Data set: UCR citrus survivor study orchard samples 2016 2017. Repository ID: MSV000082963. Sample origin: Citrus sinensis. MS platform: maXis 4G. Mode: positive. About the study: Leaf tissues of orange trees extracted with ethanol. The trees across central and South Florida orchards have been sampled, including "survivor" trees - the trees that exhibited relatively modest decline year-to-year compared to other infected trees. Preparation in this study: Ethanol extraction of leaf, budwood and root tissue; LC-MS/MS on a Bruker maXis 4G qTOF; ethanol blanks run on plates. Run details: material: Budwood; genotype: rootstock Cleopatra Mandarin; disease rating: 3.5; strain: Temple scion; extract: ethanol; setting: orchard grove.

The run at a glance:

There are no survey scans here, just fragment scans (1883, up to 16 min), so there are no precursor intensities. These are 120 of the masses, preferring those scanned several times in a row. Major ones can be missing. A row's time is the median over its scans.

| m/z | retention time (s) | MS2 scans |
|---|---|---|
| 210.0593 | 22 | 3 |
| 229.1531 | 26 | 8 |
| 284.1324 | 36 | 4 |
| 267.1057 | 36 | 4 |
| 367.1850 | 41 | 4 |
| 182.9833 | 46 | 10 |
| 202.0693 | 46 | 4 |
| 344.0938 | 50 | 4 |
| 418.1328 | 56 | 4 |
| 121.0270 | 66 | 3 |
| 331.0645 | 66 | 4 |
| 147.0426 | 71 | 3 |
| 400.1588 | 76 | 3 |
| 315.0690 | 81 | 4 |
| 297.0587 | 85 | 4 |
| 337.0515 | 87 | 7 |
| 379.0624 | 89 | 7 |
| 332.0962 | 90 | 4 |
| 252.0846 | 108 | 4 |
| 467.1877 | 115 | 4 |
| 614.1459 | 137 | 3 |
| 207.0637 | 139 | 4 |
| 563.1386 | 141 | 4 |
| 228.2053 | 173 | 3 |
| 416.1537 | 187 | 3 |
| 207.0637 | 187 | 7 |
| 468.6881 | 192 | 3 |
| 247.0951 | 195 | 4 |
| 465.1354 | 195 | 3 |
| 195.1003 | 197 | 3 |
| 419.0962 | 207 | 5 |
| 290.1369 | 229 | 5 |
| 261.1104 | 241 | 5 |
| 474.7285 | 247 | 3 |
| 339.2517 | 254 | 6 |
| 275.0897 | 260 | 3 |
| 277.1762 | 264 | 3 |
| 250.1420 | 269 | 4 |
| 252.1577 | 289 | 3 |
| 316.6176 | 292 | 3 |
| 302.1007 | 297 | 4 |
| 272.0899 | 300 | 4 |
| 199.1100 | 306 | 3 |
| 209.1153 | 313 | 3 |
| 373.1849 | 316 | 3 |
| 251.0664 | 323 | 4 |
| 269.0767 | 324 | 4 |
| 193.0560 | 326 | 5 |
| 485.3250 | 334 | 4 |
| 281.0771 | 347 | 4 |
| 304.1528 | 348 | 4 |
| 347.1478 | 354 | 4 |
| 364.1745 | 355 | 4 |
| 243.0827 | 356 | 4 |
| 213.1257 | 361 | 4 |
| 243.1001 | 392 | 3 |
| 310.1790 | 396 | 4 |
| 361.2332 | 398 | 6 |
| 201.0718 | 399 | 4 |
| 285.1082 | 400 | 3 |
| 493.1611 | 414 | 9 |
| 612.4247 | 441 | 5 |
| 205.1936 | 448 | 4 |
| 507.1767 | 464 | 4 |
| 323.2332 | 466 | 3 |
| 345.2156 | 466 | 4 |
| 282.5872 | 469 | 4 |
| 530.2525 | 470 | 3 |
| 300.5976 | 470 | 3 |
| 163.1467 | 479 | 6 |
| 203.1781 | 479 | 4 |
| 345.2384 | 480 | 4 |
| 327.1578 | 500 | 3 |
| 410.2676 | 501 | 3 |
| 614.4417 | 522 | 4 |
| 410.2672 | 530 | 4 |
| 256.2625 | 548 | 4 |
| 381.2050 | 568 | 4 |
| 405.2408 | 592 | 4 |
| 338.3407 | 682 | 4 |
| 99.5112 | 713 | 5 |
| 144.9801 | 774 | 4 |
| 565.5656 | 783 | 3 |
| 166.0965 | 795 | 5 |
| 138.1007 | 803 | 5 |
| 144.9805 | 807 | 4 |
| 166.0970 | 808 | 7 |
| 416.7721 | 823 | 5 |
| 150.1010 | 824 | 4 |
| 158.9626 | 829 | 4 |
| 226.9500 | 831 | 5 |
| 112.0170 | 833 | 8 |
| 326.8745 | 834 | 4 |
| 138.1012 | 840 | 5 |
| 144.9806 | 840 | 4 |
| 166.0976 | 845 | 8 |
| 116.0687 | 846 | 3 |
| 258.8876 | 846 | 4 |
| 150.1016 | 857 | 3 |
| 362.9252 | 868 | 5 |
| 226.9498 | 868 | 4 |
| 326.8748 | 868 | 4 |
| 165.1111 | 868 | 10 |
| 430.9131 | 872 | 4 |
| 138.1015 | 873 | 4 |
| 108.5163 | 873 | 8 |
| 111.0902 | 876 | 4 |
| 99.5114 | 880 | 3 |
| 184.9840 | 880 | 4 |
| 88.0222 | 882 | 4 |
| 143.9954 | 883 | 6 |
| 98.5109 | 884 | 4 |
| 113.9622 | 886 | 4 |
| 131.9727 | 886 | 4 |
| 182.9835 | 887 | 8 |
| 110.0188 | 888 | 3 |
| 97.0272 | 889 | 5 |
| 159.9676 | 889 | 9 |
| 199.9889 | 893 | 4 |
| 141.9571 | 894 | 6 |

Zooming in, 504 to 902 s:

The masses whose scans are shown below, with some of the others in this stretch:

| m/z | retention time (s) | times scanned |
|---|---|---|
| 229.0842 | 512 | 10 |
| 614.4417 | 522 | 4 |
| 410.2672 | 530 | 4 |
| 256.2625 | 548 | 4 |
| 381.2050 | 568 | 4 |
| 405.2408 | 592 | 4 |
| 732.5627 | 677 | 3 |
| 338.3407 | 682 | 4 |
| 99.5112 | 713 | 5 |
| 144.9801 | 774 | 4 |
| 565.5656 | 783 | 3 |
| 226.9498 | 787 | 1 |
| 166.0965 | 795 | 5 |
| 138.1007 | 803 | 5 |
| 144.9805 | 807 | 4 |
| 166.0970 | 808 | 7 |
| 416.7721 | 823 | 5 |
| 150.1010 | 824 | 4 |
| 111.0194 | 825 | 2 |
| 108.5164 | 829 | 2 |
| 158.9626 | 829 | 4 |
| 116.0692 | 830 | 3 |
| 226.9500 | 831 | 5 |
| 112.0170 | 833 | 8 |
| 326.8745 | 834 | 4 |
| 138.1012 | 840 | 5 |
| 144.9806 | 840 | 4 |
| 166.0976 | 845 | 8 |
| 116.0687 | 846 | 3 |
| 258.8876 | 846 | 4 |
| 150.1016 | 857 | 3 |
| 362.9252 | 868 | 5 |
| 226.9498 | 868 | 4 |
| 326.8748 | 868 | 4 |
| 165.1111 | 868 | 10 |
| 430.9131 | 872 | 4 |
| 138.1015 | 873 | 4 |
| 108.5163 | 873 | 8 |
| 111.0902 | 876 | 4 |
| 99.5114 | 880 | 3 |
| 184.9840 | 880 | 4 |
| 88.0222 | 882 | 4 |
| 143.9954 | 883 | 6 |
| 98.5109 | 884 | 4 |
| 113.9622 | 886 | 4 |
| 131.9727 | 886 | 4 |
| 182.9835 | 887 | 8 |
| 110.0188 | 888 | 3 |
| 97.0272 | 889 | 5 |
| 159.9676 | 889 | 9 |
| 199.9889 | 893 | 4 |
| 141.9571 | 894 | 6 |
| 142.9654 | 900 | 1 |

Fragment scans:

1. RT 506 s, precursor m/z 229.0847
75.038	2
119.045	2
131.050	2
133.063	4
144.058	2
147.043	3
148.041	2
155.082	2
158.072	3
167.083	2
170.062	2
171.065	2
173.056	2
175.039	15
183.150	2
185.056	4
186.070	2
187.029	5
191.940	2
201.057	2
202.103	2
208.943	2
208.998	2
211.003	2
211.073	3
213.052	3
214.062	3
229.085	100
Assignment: Tentative composition C14H13O3+.

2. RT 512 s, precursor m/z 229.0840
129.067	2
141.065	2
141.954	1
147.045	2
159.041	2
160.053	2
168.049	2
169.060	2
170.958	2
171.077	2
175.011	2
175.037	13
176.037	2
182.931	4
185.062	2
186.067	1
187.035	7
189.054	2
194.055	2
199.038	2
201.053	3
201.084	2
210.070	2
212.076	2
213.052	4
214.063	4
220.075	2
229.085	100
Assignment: Ion formula C14H13O3+; adduct and structure open. This scan alone may not settle the call.

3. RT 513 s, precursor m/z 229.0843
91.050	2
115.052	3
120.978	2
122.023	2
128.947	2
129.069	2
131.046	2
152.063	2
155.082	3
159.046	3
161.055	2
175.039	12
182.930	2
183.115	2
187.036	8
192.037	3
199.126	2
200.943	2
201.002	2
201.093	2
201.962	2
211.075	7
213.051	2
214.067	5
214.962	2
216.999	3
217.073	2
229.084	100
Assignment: Tentative composition C14H13O3+.

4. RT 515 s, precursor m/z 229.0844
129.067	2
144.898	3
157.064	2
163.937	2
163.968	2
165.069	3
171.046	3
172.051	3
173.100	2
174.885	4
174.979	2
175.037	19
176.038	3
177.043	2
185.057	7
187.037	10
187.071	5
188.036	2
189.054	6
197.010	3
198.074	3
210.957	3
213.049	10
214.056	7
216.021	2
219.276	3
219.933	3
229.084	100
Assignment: Tentative composition C14H13O3+.

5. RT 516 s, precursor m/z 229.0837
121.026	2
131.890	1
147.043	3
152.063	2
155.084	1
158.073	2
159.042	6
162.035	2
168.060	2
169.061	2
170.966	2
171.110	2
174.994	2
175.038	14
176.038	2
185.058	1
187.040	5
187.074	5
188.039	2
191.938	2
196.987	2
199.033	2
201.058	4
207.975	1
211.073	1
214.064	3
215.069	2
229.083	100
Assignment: Ion formula C14H13O3+; adduct and structure open. This scan alone may not settle the call.

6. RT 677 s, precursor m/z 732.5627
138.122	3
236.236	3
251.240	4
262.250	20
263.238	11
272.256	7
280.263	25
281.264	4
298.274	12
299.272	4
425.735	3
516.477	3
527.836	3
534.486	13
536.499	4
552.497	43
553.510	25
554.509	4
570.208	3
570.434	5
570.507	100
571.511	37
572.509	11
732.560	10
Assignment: Likely formula C40H77NO10 ([M+H]+, ion C40H78NO10+). Confidence 0.95. Likely class: Sphingolipids.
Fragment ions:
- 732.560: C40H78NO10+ (precursor)
- 570.507: C34H68NO5+ loss of C6H10O5
- 570.434: C32H60NO7+ loss of C8H18O3
- 553.510: C35H69O4+ loss of C5H9NO6
- 552.497: C34H66NO4+ loss of C6H12O6
- 534.486: C34H64NO3+ loss of C6H14O7
- 298.274: C18H36NO2+
- 280.263: C18H34NO+
- 272.256: C16H34NO2+
- 262.250: C18H32N+

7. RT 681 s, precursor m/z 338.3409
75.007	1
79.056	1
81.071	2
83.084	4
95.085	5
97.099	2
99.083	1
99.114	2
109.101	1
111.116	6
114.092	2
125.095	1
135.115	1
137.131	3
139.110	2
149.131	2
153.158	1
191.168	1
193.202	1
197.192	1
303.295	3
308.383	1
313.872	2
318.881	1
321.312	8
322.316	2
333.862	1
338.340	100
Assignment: Ion formula C22H44NO+; adduct and structure open. Confidence 0.99.
Fragment ions:
- 338.340: C22H44NO+ (precursor)
- 321.312: C22H41O+ loss of NH3
- 149.131: C11H17+
- 139.110: C9H15O+ loss of C13H29N
- 137.131: C10H17+
- 135.115: C10H15+
- 125.095: C8H13O+
- 111.116: C8H15+
- 109.101: C8H13+
- 97.099: C7H13+
- 95.085: C7H11+
- 83.084: C6H11+

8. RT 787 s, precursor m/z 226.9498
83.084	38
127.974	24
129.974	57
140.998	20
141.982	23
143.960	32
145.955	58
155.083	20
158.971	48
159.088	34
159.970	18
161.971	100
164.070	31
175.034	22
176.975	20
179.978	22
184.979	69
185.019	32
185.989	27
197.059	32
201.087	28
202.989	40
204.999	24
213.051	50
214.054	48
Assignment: Reads as salt cluster ion. This scan alone may not settle the call. Confidence 0.75.

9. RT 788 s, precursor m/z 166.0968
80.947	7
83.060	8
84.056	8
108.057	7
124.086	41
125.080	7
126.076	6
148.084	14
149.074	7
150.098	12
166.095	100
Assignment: Likely formula C8H11N3O ([M+H]+, ion C8H12N3O+). Confidence 0.92.
Fragment ions:
- 166.095: C8H12N3O+ (precursor)
- 148.084: C8H10N3+ loss of H2O
- 124.086: C6H10N3+ loss of C2H2O
- 84.056: C3H6N3+ loss of C5H6O
- 83.060: C4H7N2+ loss of C4H5NO

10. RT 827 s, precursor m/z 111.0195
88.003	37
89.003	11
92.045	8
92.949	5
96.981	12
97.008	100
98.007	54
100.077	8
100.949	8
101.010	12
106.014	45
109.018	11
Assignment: Tentative composition C2H8O3P+. This scan alone may not settle the call.

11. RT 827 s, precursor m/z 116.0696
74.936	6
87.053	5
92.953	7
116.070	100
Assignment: Ion formula C5H10NO2+; adduct and structure open. This scan alone may not settle the call.

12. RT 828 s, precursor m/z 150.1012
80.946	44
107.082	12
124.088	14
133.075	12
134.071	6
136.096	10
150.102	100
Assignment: Likely formula C8H11N3 ([M+H]+, ion C8H12N3+).

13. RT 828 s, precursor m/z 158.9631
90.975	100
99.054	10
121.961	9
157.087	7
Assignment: Reads as salt cluster ion. This scan alone may not settle the call. Confidence 0.95.

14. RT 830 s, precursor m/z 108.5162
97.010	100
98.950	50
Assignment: Reads as inorganic or metal-containing ion. This scan alone may not settle the call. Confidence 0.77.

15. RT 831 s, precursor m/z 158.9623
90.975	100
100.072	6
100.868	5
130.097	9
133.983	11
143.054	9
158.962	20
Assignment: Reads as salt cluster ion. This scan alone may not settle the call. Confidence 0.89.

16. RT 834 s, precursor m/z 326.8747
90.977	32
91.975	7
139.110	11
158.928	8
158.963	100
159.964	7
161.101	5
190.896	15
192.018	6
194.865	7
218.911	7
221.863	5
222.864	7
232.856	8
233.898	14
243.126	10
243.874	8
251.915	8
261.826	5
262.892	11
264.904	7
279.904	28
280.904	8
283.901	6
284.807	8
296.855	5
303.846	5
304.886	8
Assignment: Likely salt cluster ion: C2H6O6Cl2Na4K+. This scan alone may not settle the call. Confidence 0.92.

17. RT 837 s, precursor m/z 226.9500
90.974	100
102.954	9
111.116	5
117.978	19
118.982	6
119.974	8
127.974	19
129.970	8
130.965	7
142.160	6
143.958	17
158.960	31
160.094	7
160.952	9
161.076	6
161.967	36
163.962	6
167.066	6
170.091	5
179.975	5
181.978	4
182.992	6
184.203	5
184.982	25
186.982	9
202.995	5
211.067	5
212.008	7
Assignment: Reads as salt cluster ion. Confidence 0.80.

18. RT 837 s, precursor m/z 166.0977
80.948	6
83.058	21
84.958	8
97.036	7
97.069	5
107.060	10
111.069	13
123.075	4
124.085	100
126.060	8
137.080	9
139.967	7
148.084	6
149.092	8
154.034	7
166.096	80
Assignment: Likely formula C8H11N3O ([M+H]+, ion C8H12N3O+). Confidence 0.70.
Fragment ions:
- 166.096: C8H12N3O+ (precursor)
- 124.085: C6H10N3+ loss of C2H2O
- 107.060: C6H7N2+ loss of C2H5NO
Possible structures for C8H11N3O [M+H]+ (probability):
- 0.06 CC(=O)Nc1nc(N)ccc1C (in silico)
- 0.04 CC(=O)Nc1cc(C)cc(N)n1 (in silico)
- 0.03 CC(=O)Nc1ccc(C)c(N)n1 (in silico)
- 0.87 other

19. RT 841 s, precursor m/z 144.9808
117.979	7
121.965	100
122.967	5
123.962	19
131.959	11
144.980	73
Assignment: Reads as inorganic or metal-containing ion. Confidence 0.80.

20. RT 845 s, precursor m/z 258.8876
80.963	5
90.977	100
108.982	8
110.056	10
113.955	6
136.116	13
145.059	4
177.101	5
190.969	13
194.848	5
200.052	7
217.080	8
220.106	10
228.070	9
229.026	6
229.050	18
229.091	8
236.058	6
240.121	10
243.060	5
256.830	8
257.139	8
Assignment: Likely salt cluster ion: CH5O4Cl2Na3K+. This scan alone may not settle the call. Confidence 0.94.

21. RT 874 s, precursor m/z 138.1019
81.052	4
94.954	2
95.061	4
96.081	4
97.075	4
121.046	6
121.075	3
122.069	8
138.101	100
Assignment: Ion formula C7H12N3+; adduct and structure open. Confidence 0.91.
Fragment ions:
- 138.101: C7H12N3+ (precursor)
- 122.069: C6H8N3+ loss of CH4
- 121.075: C7H9N2+ loss of NH3
- 97.075: C5H9N2+ loss of C2H3N
- 96.081: C6H10N+ loss of CH2N2
- 95.061: C5H7N2+ loss of C2H5N

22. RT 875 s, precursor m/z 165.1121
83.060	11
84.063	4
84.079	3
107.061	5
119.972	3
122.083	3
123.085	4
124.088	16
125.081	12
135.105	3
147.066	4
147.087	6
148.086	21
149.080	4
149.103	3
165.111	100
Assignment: Ion formula C8H13N4+; adduct and structure open. Confidence 1.00.
Fragment ions:
- 165.111: C8H13N4+ (precursor)
- 149.080: C7H9N4+ loss of CH4
- 148.086: C8H10N3+ loss of NH3
- 125.081: C5H9N4+ loss of C3H4
- 107.061: C6H7N2+ loss of C2H6N2
- 84.079: C5H10N+ loss of C3H3N3
- 83.060: C4H7N2+ loss of C4H6N2

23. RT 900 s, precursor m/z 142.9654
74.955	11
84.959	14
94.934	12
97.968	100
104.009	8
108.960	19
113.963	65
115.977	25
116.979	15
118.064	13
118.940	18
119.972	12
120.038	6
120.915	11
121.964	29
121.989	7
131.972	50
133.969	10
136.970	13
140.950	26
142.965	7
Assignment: Reads as inorganic or metal-containing ion. Confidence 0.80.

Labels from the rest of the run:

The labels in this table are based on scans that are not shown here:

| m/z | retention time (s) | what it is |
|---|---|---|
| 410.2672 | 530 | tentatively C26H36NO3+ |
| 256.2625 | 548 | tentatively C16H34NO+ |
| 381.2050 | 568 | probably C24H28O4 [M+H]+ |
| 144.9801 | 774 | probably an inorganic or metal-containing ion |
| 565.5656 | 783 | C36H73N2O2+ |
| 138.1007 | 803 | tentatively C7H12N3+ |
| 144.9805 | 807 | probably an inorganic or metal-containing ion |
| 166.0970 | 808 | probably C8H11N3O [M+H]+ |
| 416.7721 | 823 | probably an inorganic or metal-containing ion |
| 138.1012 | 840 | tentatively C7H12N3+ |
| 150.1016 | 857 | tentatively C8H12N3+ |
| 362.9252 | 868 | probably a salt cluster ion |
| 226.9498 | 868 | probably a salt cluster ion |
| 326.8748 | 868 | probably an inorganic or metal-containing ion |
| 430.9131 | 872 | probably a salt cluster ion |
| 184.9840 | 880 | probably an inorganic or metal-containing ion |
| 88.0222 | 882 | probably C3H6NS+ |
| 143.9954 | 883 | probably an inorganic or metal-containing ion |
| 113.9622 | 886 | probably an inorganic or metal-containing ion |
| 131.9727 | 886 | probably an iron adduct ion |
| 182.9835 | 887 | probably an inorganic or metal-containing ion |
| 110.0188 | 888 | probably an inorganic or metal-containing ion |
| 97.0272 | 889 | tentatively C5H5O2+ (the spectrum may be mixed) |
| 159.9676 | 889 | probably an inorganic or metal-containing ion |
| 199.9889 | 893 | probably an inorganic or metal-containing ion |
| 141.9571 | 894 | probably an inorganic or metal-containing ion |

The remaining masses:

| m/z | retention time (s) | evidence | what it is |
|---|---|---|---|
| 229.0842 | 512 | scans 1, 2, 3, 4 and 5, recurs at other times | tentatively C14H13O3+ (perhaps background, or a peak's tail) |
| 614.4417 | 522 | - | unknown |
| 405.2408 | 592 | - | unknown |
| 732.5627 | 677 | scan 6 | probably C40H77NO10 [M+H]+ |
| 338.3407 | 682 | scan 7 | C22H44NO+ |
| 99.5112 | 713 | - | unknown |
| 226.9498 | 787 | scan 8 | probably a salt cluster ion |
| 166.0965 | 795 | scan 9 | probably C8H11N3O [M+H]+ |
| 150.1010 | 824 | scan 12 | probably C8H11N3 [M+H]+ |
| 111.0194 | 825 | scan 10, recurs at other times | tentatively C2H8O3P+ (perhaps background, or a peak's tail) |
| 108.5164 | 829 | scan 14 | probably an inorganic or metal-containing ion |
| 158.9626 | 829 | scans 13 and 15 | probably a salt cluster ion |
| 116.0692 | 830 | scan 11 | probably C5H10NO2+ |
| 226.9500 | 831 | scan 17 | probably a salt cluster ion |
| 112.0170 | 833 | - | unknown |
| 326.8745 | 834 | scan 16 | probably a salt cluster ion |
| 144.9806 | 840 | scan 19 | probably an inorganic or metal-containing ion |
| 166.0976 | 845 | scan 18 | probably C8H11N3O [M+H]+ |
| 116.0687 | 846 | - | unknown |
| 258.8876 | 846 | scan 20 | probably a salt cluster ion |
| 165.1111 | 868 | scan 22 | C8H13N4+ |
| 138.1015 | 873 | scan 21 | C7H12N3+ |
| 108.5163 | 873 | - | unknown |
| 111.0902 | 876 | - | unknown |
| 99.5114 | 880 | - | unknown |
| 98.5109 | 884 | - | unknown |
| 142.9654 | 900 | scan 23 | probably an inorganic or metal-containing ion |